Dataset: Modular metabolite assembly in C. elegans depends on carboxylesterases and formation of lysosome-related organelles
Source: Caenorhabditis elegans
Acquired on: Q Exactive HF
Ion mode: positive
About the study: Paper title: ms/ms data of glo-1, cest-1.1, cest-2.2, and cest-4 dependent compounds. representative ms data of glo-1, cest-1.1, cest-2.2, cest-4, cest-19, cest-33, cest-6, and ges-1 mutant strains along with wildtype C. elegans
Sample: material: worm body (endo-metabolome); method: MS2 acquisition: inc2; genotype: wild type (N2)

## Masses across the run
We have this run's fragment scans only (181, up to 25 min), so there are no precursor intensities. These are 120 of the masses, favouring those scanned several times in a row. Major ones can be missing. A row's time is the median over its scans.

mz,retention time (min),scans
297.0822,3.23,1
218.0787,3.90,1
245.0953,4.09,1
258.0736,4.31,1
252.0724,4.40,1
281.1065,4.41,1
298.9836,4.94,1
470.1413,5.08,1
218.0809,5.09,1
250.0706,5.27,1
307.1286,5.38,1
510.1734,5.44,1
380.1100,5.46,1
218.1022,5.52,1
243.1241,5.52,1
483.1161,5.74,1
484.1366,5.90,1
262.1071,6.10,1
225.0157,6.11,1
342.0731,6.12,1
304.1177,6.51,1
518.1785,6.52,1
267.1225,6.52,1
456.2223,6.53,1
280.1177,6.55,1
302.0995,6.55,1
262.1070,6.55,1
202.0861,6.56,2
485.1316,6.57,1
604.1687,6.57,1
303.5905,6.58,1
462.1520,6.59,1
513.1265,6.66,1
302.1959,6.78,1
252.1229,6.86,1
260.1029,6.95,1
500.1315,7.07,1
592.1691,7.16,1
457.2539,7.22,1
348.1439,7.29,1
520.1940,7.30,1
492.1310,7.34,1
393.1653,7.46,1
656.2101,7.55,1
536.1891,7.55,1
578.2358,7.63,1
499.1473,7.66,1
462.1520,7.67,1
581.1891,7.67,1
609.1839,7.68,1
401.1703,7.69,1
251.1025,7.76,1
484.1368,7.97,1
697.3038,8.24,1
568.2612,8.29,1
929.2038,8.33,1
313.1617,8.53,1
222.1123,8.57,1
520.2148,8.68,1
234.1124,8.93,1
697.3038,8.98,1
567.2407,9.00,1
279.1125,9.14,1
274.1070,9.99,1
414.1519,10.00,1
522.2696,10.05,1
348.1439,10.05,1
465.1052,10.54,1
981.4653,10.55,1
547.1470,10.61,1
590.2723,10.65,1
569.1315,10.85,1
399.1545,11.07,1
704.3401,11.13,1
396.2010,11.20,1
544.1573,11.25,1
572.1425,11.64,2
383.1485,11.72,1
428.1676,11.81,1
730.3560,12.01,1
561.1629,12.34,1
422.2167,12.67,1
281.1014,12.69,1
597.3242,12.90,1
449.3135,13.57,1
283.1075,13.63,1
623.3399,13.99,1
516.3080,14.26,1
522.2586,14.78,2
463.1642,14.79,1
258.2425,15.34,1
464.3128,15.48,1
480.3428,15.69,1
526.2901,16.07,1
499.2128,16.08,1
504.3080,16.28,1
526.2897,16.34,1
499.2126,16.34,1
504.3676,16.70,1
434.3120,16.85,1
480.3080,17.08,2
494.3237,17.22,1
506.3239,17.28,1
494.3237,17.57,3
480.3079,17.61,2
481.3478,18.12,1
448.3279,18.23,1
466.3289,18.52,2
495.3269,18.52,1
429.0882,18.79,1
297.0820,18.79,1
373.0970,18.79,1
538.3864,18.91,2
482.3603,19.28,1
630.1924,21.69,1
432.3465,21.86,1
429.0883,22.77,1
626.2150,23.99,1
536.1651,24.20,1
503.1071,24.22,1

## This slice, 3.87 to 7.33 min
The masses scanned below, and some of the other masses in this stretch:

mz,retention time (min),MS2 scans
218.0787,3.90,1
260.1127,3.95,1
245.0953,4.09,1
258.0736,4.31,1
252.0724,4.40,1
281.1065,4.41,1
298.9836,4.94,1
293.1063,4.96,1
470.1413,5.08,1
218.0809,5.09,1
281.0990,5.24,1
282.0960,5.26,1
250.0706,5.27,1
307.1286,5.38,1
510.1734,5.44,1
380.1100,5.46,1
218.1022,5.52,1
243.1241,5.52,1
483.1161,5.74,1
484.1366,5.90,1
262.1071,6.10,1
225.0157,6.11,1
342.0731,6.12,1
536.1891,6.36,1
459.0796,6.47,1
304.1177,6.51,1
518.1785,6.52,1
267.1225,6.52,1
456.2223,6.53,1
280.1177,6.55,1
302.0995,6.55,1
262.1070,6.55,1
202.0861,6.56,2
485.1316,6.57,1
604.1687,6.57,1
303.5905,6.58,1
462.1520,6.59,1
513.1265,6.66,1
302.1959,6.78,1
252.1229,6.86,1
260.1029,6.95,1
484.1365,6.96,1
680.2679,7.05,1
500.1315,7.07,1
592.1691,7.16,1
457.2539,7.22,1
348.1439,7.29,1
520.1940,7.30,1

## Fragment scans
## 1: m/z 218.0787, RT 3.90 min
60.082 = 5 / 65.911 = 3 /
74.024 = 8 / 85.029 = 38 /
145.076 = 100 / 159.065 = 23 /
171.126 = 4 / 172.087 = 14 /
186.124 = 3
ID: By mass alone: 172.087 C10H10N3+, 145.076 C9H9N2+, 85.029 C4H5O2+, 74.024 C2H4NO2+. No formula scored well. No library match.

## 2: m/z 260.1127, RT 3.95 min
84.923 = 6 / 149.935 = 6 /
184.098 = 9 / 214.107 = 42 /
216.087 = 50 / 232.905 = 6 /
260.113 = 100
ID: Best ion formula, uncertain: C11H18NO6+. Estimated probability 0.66.
Annotated peaks: m/z 184.098 C9H14NO3+ | m/z 214.107 C10H16NO4+ | m/z 216.087 C9H14NO5+ | m/z 260.113 precursor

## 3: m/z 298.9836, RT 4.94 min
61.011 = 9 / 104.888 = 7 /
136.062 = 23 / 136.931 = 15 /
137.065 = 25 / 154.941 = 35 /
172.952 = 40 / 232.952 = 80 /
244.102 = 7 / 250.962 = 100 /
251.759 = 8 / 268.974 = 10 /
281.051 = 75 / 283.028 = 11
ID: Reads as inorganic or metal-containing ion. Estimated probability 0.65.

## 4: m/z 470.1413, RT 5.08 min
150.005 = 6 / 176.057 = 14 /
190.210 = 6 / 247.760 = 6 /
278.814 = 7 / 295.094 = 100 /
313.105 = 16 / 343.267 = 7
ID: Best ion formula, uncertain: C20H20N7O7+. Estimated probability 0.55.
Chance of each structure for C20H19N7O7 [M+H]+: 0.43 N=c1nc(O)c2nc(CN(C=O)c3ccc(C(=O)NC(CCC(=O)O)C(=O)O)cc3)cnc2[nH]1 | 0.57 other
Annotated peaks: m/z 313.105 C14H13N6O3+

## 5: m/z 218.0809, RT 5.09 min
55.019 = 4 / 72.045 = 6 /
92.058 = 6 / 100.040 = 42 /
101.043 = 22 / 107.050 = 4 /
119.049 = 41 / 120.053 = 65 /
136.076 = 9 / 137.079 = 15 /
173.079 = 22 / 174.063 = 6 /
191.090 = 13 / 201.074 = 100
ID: By mass alone: 136.076 C8H10NO+, 100.040 C4H6NO2+, 72.045 C3H6NO+. No formula scored well. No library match.

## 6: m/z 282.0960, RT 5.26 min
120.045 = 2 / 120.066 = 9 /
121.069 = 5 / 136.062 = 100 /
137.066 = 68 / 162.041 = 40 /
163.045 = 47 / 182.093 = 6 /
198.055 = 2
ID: By mass alone: 136.062 C5H6N5+, 120.066 C4H10NO3+. No formula scored well. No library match.

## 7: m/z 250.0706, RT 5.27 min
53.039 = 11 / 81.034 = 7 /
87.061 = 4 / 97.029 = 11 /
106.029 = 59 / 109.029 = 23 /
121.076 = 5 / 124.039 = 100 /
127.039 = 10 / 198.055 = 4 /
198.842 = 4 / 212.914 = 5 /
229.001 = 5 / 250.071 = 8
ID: Best formula C12H11NO5 as [M+H]+; not identified further.
Annotated peaks: m/z 53.039 C4H5+ | m/z 81.034 C5H5O+ | m/z 97.029 C5H5O2+ | m/z 106.029 C6H4NO+ | m/z 109.029 C6H5O2+ | m/z 124.039 C6H6NO2+ | m/z 127.039 C6H7O3+ | m/z 250.071 precursor

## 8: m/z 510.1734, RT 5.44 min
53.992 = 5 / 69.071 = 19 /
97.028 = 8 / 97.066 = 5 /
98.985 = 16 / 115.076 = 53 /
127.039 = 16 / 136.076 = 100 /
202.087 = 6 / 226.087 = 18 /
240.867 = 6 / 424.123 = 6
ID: By mass alone: 136.076 C8H10NO+, 127.039 C6H7O3+, 115.076 C6H11O2+, 97.028 C5H5O2+, 69.071 C5H9+. Formula candidates: C20H33NO12P+ 0.47; C25H29NNaO9+ 0.45. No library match.

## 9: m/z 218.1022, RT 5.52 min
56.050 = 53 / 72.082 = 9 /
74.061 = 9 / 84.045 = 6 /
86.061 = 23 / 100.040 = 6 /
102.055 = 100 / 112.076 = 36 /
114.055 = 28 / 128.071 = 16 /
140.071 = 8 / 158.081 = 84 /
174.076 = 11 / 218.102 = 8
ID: C9H16NO5+; most likely C9H15NO5 as [M+H]+. No structure assigned. Estimated probability 0.87. Class: Carboxylic acids and derivatives.
Annotated peaks: m/z 56.050 C3H6N+ | m/z 72.082 C4H10N+ | m/z 74.061 C3H8NO+ | m/z 84.045 C4H6NO+ | m/z 86.061 C4H8NO+ | m/z 100.040 C4H6NO2+ | m/z 102.055 C4H8NO2+ | m/z 112.076 C6H10NO+ | m/z 114.055 C5H8NO2+ | m/z 128.071 C6H10NO2+ | m/z 140.071 C7H10NO2+ | m/z 158.081 C7H12NO3+ | m/z 174.076 C7H12NO4+ | m/z 218.102 precursor

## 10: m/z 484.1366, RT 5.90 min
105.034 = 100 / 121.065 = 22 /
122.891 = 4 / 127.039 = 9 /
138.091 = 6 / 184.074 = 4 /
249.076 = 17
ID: Formula candidates: C26H23NNaO7+ 0.52; C26H21F3NO5+ 0.16. If right, neutral C26H23NO7, [M+Na]+. If C26H23NNaO7+: fragments: 249.076 C13H13O5+, 138.091 C8H12NO+, 127.039 C6H7O3+, 121.065 C8H9O+, 105.034 C7H5O+. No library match.

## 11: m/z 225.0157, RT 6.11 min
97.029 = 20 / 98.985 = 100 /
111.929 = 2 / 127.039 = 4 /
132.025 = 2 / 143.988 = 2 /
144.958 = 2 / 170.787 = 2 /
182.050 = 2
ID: Ion formula C6H10O7P+; adduct and structure open. Estimated probability 0.97.
Annotated peaks: m/z 97.029 C5H5O2+ | m/z 98.985 H4O4P+

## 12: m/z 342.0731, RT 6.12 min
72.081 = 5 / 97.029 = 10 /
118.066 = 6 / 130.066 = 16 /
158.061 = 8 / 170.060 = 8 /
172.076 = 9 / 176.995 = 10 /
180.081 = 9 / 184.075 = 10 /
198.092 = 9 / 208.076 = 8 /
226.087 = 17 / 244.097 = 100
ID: Precursor loses H3PO4 to 244.097. By mass alone: 130.066 C9H8N+, 118.066 C8H8N+, 97.029 C5H5O2+. Formula candidates: C15H17ClNO6+ 0.17. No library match.

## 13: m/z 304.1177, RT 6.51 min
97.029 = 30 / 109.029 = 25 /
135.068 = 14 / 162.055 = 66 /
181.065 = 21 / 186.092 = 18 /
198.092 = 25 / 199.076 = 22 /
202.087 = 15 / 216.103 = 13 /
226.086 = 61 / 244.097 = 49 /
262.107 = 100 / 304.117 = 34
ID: Ion formula C16H18NO5+; adduct and structure open. Estimated probability 0.93.
Annotated peaks: m/z 97.029 C5H5O2+ | m/z 109.029 C6H5O2+ | m/z 135.068 C8H9NO+• | m/z 162.055 C9H8NO2+ | m/z 181.065 C13H9O+ | m/z 186.092 C12H12NO+ | m/z 198.092 C13H12NO+ | m/z 199.076 C13H11O2+ | m/z 202.087 C12H12NO2+ | m/z 216.103 C13H14NO2+ | m/z 226.086 C14H12NO2+ | m/z 244.097 C14H14NO3+ | m/z 262.107 C14H16NO4+ | m/z 304.117 precursor

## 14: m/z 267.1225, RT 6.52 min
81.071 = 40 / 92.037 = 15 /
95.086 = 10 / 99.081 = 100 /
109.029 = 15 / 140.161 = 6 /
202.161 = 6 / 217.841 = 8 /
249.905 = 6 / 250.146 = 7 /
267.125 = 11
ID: C14H19O5+; most likely C14H18O5 as [M+H]+. No structure assigned. Estimated probability 0.71.
Chance of each structure for C14H18O5 [M+H]+: 0.08 4-[2-(1,3-benzodioxol-5-yl)-1,3-dioxolan-4-yl]butan-1-ol, OCCCCC1COC(c2ccc3c(c2)OCO3)O1 | 0.04 3-methoxy-4-(oxan-4-ylmethoxy)benzoic acid, COc1cc(C(=O)O)ccc1OCC1CCOCC1 | 0.88 other
Annotated peaks: m/z 81.071 C6H9+ | m/z 95.086 C7H11+ | m/z 99.081 C6H11O+ | m/z 109.029 C6H5O2+ | m/z 267.125 precursor

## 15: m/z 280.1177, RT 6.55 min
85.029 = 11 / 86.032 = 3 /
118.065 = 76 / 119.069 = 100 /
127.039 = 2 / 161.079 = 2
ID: Best ion formula, uncertain: C14H18NO5+.

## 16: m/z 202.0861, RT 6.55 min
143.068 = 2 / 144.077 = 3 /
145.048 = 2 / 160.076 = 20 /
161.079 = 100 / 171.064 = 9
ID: Best ion formula, uncertain: C12H12NO2+. This spectrum alone may not be enough to confirm it. Some main peaks are unassigned, so the spectrum may be mixed.

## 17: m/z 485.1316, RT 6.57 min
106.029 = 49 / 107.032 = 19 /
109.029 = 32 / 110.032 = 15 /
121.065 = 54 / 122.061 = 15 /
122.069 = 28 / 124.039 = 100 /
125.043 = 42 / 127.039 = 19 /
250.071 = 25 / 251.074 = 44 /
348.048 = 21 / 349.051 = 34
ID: C20H26N2O10P+; most likely C20H25N2O10P as [M+H]+. No structure assigned. Estimated probability 0.92.
Chance of each structure for C20H25N2O10P [M+H]+: 0.23 NCCc1ccc(OC2OC(CO)C(O)C(OP(=O)(O)O)C2OC(=O)c2cccnc2)cc1 | 0.09 NCCc1ccc(OC2OC(COC(=O)c3cccnc3)C(O)C(OP(=O)(O)O)C2O)cc1 (in silico) | 0.68 other
Annotated peaks: m/z 106.029 C6H4NO+ | m/z 109.029 C6H5O2+ | m/z 121.065 C8H9O+ | m/z 122.061 C7H8NO+ | m/z 124.039 C6H6NO2+ | m/z 127.039 C6H7O3+ | m/z 250.071 C12H12NO5+ | m/z 348.048 C12H15NO9P+ | m/z 349.051 C19H12NO4P+•

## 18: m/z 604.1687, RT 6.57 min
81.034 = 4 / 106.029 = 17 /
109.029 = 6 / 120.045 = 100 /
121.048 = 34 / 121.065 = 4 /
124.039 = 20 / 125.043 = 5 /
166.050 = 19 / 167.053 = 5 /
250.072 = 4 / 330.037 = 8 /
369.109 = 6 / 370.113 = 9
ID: C27H31N3O11P+; most likely C27H30N3O11P as [M+H]+. No structure assigned. Estimated probability 0.95. Class: Benzene and substituted derivatives.
Chance of each structure for C27H30N3O11P [M+H]+: 0.09 NCCc1ccc(OC2OC(COC(=O)c3ccccc3N)C(O)C(OP(=O)(O)O)C2OC(=O)c2cccnc2)cc1 | 0.05 NCCc1ccc(OC2OC(COC(=O)c3cccnc3)C(O)C(OP(=O)(O)O)C2OC(=O)c2ccccc2N)cc1 (in silico) | 0.86 other
Annotated peaks: m/z 81.034 C5H5O+ | m/z 106.029 C6H4NO+ | m/z 109.029 C6H5O2+ | m/z 120.045 C7H6NO+ | m/z 121.065 C8H9O+ | m/z 124.039 C6H6NO2+ | m/z 166.050 C8H8NO3+ | m/z 250.072 C12H12NO5+ | m/z 330.037 C14H8N3O7+ | m/z 369.109 C19H17N2O6+

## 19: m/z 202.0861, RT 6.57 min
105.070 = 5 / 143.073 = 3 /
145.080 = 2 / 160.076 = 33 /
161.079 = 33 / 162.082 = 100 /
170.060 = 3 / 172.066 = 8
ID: Best ion formula, uncertain: C12H12NO2+. This spectrum alone may not be enough to confirm it. Some main peaks are unassigned, so the spectrum may be mixed.

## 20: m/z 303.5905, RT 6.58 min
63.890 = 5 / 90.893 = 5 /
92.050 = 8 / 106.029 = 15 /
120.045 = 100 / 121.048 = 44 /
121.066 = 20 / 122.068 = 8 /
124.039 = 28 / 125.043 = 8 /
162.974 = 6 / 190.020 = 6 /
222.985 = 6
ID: No formula scored well. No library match.

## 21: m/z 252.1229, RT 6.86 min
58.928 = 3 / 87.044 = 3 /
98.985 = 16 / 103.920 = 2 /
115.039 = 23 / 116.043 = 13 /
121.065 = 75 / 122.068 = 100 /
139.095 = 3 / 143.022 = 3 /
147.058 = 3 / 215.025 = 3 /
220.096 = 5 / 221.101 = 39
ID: Ion formula C13H18NO4+; adduct and structure open. Some main peaks are unassigned, so the spectrum may be mixed.

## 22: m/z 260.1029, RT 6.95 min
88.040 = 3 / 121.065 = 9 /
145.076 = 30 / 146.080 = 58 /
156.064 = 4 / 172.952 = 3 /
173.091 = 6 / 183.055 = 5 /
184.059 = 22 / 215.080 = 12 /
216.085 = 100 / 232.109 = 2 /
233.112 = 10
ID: By mass alone: 145.076 C9H9N2+, 121.065 C8H9O+. No formula scored well. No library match.

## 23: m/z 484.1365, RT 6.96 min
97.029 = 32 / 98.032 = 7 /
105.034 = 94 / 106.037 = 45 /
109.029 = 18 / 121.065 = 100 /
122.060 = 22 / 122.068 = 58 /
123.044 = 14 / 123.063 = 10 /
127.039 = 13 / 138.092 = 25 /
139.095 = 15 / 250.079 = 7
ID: By mass alone: 138.092 C8H12NO+, 127.039 C6H7O3+, 123.044 C7H7O2+, 122.060 C7H8NO+, 121.065 C8H9O+, 109.029 C6H5O2+, 97.029 C5H5O2+. No formula scored well. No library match.

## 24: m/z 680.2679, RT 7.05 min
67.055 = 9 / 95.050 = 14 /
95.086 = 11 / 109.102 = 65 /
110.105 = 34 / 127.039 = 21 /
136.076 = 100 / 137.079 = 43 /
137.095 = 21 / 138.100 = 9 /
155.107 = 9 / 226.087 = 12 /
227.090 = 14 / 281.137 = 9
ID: By mass alone: 136.076 C8H10NO+, 127.039 C6H7O3+, 109.102 C8H13+, 95.086 C7H11+, 95.050 C6H7O+, 67.055 C5H7+. No formula scored well. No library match.

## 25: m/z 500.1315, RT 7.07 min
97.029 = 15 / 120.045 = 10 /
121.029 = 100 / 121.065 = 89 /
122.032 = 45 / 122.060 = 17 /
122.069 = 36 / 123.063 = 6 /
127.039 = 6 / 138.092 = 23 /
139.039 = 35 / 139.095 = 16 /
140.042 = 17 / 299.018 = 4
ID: By mass alone: 138.092 C8H12NO+, 127.039 C6H7O3+, 122.060 C7H8NO+, 121.065 C8H9O+, 97.029 C5H5O2+. No formula scored well. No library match.

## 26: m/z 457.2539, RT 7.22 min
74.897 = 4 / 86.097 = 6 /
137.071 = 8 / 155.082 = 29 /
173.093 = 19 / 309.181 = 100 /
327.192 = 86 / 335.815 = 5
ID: Formula candidates: C22H37N2O8+ 0.54. If C22H37N2O8+: assigned product ions: 327.192 C16H27N2O5+, 309.181 C16H25N2O4+, 173.093 C7H13N2O3+, 155.082 C7H11N2O2+, 137.071 C7H9N2O+, 86.097 C5H12N+. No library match.

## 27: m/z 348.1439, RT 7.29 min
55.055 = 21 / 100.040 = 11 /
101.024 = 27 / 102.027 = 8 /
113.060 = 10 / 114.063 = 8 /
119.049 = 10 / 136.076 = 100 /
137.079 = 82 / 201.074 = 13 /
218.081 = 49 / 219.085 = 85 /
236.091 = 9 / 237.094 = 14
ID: Best ion formula, uncertain: C18H22NO6+. Estimated probability 0.73.
Annotated peaks: m/z 55.055 C4H7+ | m/z 100.040 C4H6NO2+ | m/z 101.024 C4H5O3+ | m/z 113.060 C6H9O2+ | m/z 119.049 C8H7O+ | m/z 136.076 C8H10NO+ | m/z 218.081 C12H12NO3+

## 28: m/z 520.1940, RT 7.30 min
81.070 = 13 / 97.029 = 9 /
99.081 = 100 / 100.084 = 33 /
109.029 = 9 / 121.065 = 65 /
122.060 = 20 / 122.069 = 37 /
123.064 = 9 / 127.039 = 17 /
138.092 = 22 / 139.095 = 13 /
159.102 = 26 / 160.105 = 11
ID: By mass alone: 159.102 C8H15O3+, 138.092 C8H12NO+, 127.039 C6H7O3+, 122.060 C7H8NO+, 121.065 C8H9O+, 109.029 C6H5O2+, 99.081 C6H11O+, 97.029 C5H5O2+, 81.070 C6H9+. No formula scored well. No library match.

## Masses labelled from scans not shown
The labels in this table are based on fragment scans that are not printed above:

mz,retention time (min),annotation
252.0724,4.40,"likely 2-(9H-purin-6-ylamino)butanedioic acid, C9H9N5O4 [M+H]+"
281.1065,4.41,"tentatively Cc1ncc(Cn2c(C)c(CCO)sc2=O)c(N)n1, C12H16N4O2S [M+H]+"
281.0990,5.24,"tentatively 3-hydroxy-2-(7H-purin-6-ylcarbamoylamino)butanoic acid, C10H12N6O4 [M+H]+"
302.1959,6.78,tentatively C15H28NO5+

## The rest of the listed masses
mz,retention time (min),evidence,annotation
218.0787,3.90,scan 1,unlabelled
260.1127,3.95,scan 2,tentatively C11H18NO6+
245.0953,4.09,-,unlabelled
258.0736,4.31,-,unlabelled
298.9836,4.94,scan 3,probably an inorganic or metal-containing ion
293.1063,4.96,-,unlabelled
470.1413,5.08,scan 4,tentatively C20H20N7O7+
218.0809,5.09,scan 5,unlabelled
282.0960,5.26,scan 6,unlabelled
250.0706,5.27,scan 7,probably C12H11NO5 [M+H]+
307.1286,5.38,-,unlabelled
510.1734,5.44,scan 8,unlabelled
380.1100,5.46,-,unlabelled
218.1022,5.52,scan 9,probably C9H15NO5 [M+H]+
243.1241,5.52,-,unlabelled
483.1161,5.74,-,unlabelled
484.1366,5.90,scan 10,unlabelled
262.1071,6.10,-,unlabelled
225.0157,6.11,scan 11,C6H10O7P+
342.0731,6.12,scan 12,unlabelled
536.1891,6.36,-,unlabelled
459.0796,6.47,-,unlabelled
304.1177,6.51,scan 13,C16H18NO5+
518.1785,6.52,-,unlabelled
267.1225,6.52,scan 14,probably C14H18O5 [M+H]+
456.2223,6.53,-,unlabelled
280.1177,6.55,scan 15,tentatively C14H18NO5+
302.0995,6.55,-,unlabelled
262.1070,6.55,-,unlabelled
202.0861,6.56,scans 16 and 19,tentatively C12H12NO2+ (the spectrum may be mixed)
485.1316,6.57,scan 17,probably C20H25N2O10P [M+H]+
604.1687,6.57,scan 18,probably C27H30N3O11P [M+H]+
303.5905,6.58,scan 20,unlabelled
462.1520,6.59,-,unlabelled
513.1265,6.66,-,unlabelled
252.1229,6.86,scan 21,probably C13H18NO4+ (the spectrum may be mixed)
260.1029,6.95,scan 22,unlabelled
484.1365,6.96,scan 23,unlabelled
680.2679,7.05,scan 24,unlabelled
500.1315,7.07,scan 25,unlabelled
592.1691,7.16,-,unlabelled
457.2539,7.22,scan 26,unlabelled
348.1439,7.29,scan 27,tentatively C18H22NO6+
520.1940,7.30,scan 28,unlabelled